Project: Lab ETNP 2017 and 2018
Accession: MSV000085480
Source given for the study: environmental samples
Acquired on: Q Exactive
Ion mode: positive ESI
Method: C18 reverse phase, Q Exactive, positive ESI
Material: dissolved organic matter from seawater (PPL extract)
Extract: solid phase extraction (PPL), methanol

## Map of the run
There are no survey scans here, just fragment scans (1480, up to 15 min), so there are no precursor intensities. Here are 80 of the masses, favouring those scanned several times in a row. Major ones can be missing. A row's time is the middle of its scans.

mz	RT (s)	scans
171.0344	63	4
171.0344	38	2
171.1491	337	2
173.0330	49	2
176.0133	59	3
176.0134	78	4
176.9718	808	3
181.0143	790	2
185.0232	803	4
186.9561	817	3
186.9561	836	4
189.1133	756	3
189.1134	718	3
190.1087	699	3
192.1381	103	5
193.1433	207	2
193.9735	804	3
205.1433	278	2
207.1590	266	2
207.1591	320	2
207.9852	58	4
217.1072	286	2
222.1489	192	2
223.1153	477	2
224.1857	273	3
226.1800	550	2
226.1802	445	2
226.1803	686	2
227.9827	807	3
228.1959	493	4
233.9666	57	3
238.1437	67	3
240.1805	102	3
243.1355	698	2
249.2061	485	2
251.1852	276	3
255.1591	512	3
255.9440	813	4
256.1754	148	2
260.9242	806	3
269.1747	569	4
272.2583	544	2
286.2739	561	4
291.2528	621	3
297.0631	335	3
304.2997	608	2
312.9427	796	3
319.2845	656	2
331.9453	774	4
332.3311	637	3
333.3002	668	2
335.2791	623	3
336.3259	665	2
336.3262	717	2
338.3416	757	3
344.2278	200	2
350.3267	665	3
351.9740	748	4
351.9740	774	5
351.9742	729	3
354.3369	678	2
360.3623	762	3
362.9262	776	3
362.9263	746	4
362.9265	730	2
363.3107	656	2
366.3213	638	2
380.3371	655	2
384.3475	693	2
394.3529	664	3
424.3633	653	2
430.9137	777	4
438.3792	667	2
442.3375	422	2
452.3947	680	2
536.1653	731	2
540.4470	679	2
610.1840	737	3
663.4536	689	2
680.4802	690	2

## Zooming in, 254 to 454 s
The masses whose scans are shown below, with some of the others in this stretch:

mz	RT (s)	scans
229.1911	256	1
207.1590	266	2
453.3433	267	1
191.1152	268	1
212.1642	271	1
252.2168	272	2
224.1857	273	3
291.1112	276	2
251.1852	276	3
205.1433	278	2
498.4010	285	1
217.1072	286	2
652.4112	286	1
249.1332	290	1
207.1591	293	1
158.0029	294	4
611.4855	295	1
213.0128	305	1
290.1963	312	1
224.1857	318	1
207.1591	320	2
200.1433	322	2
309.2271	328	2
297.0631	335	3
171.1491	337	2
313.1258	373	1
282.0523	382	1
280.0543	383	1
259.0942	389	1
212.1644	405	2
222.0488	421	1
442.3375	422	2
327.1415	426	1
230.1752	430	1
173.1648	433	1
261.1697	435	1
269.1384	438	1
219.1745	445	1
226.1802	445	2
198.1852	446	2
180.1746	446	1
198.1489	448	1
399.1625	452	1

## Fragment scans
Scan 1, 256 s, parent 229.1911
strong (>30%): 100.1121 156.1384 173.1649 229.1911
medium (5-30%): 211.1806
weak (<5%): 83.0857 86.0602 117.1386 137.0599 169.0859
Likely N-[6-(propanoylamino)hexyl]propanamide, CCC(=O)NCCCCCCNC(=O)CC (C12H24N2O2, [M+H]+). Class: Carboxylic acids and derivatives.
Structure candidates for C12H24N2O2 [M+H]+, most likely first: 74% N-[6-(propanoylamino)hexyl]propanamide, CCC(=O)NCCCCCCNC(=O)CC; 26% none of these
Peaks: 86.0602 C4H8NO+ from *CNC(=O)CC; 100.1121 C6H14N+ (loss of C6H11NO2); 117.1386 C6H17N2+ (loss of C6H8O2); 156.1384 C9H18NO+ from *CCCCCCNC(=O)CC; 173.1649 C9H21N2O+ from *NCCCCCCNC(=O)CC; 211.1806 C12H23N2O+ (loss of H2O); 229.1911 C12H25N2O2+ (precursor)

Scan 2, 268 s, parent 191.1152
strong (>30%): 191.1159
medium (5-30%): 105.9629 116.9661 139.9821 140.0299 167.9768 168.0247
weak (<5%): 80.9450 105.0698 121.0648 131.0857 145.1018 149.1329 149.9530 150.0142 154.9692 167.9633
The ion is C9H16N2NaO+. Another ion of the same compound would help confirm this.

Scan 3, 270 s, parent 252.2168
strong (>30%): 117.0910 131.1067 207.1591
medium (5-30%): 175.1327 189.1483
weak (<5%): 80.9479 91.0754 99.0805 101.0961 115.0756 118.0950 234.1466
C12H30NO4+; most likely C12H26O4 as [M+NH4]+. No structure assigned.
Peaks: 117.0910 C6H13O2+; 131.1067 C7H15O2+; 175.1327 C9H19O3+; 189.1483 C10H21O3+; 207.1591 C10H23O4+ (loss of C2H7N)

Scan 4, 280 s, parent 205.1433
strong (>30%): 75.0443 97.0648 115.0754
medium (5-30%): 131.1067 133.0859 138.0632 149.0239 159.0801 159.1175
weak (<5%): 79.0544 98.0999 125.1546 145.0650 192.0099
C10H21O4+; most likely C10H20O4 as [M+H]+. No structure assigned.
Peaks: 75.0443 C3H7O2+ (loss of C7H14O2); 79.0544 C6H7+; 97.0648 C6H9O+; 115.0754 C6H11O2+ (loss of C4H10O2); 131.1067 C7H15O2+ (loss of C3H6O2); 133.0859 C6H13O3+ (loss of C4H8O)

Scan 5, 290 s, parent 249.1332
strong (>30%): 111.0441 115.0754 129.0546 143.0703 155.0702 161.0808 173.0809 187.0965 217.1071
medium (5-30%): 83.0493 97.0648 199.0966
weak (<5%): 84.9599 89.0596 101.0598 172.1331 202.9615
C11H21O6+; most likely C11H20O6 as [M+H]+. No structure assigned.
Structure candidates for C11H20O6 [M+H]+, most likely first: 13% 6-O-[2-(2-hydroxyethoxy)ethyl] 1-O-methyl hexanedioate, COC(=O)CCCCC(=O)OCCOCCO (in silico); 4% O=C(O)CCCCCC(=O)OCCOCCO (in silico); 83% none of these
Peaks: 83.0493 C5H7O+ (loss of C6H14O5); 97.0648 C6H9O+ (loss of C5H12O5); 101.0598 C5H9O2+ (loss of C6H12O4); 111.0441 C6H7O2+; 115.0754 C6H11O2+ (loss of C5H10O4); 129.0546 C6H9O3+ (loss of C5H12O3); 143.0703 C7H11O3+ (loss of C4H10O3); 155.0702 C8H11O3+; 161.0808 C7H13O4+ (loss of C4H8O2); 173.0809 C8H13O4+ (loss of C3H8O2); 187.0965 C9H15O4+ (loss of C2H6O2); 199.0966 C10H15O4+; 217.1071 C10H17O5+ (loss of CH4O)

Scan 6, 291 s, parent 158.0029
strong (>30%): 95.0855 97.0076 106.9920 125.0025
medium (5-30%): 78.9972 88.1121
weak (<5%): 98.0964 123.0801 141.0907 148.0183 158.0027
No annotation.

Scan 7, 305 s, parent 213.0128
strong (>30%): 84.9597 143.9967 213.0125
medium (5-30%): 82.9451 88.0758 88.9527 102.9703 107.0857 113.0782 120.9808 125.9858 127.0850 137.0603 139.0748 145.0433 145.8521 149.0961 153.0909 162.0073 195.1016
Unassigned.

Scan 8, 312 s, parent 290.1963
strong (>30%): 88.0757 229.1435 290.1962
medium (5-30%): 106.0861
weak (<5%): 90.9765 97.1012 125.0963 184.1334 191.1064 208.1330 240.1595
C14H28NO5+; most likely C14H27NO5 as [M+H]+. No structure assigned.
Structure candidates for C14H27NO5 [M+H]+, most likely first: 11% O=C(O)CCCCCCCCC(=O)OCCNCCO (in silico); 89% none of these
Peaks: 88.0757 C4H10NO+; 97.1012 C7H13+ (loss of C7H15NO5); 106.0861 C4H12NO2+ (loss of C10H16O3); 125.0963 C8H13O+ (loss of C6H15NO4); 208.1330 C12H18NO2+; 229.1435 C12H21O4+ (loss of C2H7NO); 240.1595 C13H22NO3+; 290.1962 C14H28NO5+ (precursor)

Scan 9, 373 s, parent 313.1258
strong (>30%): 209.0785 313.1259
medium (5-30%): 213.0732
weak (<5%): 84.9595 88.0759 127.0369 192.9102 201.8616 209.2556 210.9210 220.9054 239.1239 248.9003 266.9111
C13H22NaO7+; most likely C13H22O7 as [M+Na]+. No structure assigned. A better scan would help confirm this.
Structure candidates for C13H22O7 [M+Na]+, most likely first: 10% COC(=O)CC(C)OC(=O)CC(C)OC(=O)CC(C)O; 90% none of these
Peaks: 127.0369 C4H8NaO3+ (loss of C9H14O4); 209.0785 C9H14NaO4+ (loss of C4H8O3); 213.0732 C8H14NaO5+ (loss of C5H8O2); 313.1259 C13H22NaO7+ (precursor)

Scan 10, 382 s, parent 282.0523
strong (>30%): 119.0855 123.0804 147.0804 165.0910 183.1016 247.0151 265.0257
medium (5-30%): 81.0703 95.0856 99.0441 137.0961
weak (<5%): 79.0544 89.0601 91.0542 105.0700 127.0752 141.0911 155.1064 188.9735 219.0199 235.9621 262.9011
Precursor loses NH3 to 265.0257, H2O + NH3 to 247.0151. Candidate ion formulas, none certain: C12H13NO5P+, score 0.77. Under C12H13NO5P+: fragments: 265.0257 C12H10O5P+, 247.0151 C12H8O4P+, 165.0910 C10H13O2+, 147.0804 C10H11O+, 137.0961 C9H13O+, 123.0804 C8H11O+, 119.0855 C9H11+, 105.0700 C8H9+, 99.0441 C5H7O2+, 81.0703 C6H9+.

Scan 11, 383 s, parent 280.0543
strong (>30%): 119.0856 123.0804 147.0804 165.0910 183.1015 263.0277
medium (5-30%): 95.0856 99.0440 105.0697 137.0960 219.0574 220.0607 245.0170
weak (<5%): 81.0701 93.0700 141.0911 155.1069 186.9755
C10H19BrNO3+; most likely C10H15BrO3 as [M+NH4]+. No structure assigned.
Peaks: 95.0856 C7H11+ (loss of C3H8BrNO3); 99.0440 C5H7O2+ (loss of C5H12BrNO); 105.0697 C8H9+; 119.0856 C9H11+; 123.0804 C8H11O+; 137.0960 C9H13O+; 147.0804 C10H11O+; 155.1069 C9H15O2+ (loss of CH4BrNO); 245.0170 C10H14BrO2+ (loss of H2O + NH3); 263.0277 C10H16BrO3+ (loss of NH3)

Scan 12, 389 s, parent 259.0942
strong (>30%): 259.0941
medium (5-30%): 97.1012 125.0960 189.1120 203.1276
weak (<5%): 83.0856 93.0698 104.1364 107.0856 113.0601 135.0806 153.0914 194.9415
Low-mass fragments fit 153.0914 C9H13O2+, 135.0806 C9H11O+, 125.0960 C8H13O+, 113.0601 C6H9O2+, 107.0856 C8H11+, 97.1012 C7H13+, 93.0698 C7H9+, 83.0856 C6H11+. Candidate ion formulas, none certain: C10H20KO5+, score 0.20.

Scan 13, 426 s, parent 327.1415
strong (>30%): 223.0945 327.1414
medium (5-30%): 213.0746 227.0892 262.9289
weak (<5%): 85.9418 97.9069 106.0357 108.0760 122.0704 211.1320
C14H24NaO7+; most likely C14H24O7 as [M+Na]+. No structure assigned.
Structure candidates for C14H24O7 [M+Na]+, most likely first: 23% CCOC(=O)CC(C)OC(=O)CC(C)OC(=O)CC(C)O; 3% 6-[4-(4-hydroxybutanoyloxy)butanoyloxy]hexanoic acid, O=C(O)CCCCCOC(=O)CCCOC(=O)CCCO; 74% none of these
Peaks: 211.1320 C12H19O3+ (loss of C2H5NaO4); 223.0945 C10H16NaO4+ (loss of C4H8O3); 227.0892 C9H16NaO5+ (loss of C5H8O2); 327.1414 C14H24NaO7+ (precursor)

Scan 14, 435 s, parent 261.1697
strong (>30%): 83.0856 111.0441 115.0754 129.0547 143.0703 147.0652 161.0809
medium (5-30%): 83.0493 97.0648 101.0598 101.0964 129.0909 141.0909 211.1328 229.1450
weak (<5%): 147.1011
C13H25O5+; most likely C13H24O5 as [M+H]+. No structure assigned.
Structure candidates for C13H24O5 [M+H]+, most likely first: 45% 6-O-(6-hydroxyhexyl) 1-O-methyl hexanedioate, COC(=O)CCCCC(=O)OCCCCCCO; 6% O=C(O)CCCCCC(=O)OCCCCCCO (in silico); 49% none of these
Peaks: 83.0493 C5H7O+ (loss of C8H18O4); 83.0856 C6H11+ (loss of C7H14O5); 97.0648 C6H9O+ (loss of C7H16O4); 101.0598 C5H9O2+ (loss of C8H16O3); 101.0964 C6H13O+ (loss of C7H12O4); 111.0441 C6H7O2+; 115.0754 C6H11O2+ (loss of C7H14O3); 129.0547 C6H9O3+ (loss of C7H16O2); 129.0909 C7H13O2+ (loss of C6H12O3); 141.0909 C8H13O2+ (loss of C5H12O3); 143.0703 C7H11O3+ (loss of C6H14O2); 147.0652 C6H11O4+ (loss of C7H14O); 161.0809 C7H13O4+ (loss of C6H12O); 211.1328 C12H19O3+

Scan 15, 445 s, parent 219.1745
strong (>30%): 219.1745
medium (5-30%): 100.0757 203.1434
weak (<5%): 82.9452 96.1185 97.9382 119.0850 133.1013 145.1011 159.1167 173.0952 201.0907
Tentative composition C15H23O+.

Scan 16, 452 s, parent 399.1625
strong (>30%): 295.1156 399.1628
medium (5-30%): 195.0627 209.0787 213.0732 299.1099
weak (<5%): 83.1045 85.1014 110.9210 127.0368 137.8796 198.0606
C17H28NaO9+; most likely C17H28O9 as [M+Na]+. No structure assigned. Class: Carboxylic acids and derivatives.
Structure candidates for C17H28O9 [M+Na]+, most likely first: 20% COC(=O)CC(C)OC(=O)CC(C)OC(=O)CC(C)OC(=O)CC(C)O (in silico); 80% none of these
Peaks: 127.0368 C4H8NaO3+; 195.0627 C8H12NaO4+; 209.0787 C9H14NaO4+ (loss of C8H14O5); 213.0732 C8H14NaO5+ (loss of C9H14O4); 295.1156 C13H20NaO6+ (loss of C4H8O3); 299.1099 C12H20NaO7+ (loss of C5H8O2); 399.1628 C17H28NaO9+ (precursor)

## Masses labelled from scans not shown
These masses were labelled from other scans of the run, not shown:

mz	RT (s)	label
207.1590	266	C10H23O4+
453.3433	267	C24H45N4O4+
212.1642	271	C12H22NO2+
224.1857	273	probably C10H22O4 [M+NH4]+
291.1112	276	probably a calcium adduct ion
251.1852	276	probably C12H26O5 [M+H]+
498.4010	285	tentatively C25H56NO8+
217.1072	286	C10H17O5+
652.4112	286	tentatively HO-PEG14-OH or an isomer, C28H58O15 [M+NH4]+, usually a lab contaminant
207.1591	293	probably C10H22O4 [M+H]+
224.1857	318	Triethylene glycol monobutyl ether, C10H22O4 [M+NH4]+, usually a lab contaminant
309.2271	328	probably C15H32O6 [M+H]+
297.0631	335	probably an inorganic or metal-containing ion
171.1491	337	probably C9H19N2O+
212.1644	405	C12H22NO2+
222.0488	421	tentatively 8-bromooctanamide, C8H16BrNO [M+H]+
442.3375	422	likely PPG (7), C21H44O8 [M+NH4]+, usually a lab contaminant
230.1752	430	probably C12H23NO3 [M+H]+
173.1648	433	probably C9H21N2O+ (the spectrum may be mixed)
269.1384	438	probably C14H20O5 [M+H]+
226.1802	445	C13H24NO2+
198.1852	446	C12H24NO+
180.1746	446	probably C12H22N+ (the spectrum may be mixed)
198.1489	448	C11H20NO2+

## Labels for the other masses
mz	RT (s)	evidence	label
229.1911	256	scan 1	likely N-[6-(propanoylamino)hexyl]propanamide, C12H24N2O2 [M+H]+
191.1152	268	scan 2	probably C9H16N2NaO+
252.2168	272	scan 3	probably C12H26O4 [M+NH4]+
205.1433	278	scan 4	probably C10H20O4 [M+H]+
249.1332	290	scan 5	probably C11H20O6 [M+H]+
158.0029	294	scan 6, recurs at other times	unknown (perhaps background, or a peak's tail)
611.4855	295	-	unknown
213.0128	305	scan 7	unknown
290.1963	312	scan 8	probably C14H27NO5 [M+H]+
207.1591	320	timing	probably [M+H]+ of the molecule that gives 224.1857 (Triethylene glycol monobutyl ether), usually a lab contaminant
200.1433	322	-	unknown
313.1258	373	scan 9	probably C13H22O7 [M+Na]+
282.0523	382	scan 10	unknown
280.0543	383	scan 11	probably C10H15BrO3 [M+NH4]+
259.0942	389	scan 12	unknown
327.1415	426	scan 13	probably C14H24O7 [M+Na]+
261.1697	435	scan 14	probably C13H24O5 [M+H]+
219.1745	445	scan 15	tentatively C15H23O+
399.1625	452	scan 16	probably C17H28O9 [M+Na]+

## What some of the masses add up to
- At 318 s, 2 masses probably come from one molecule, Triethylene glycol monobutyl ether (C10H22O4), usually a lab contaminant: 224.1857 [M+NH4]+ and 207.1591 [M+H]+.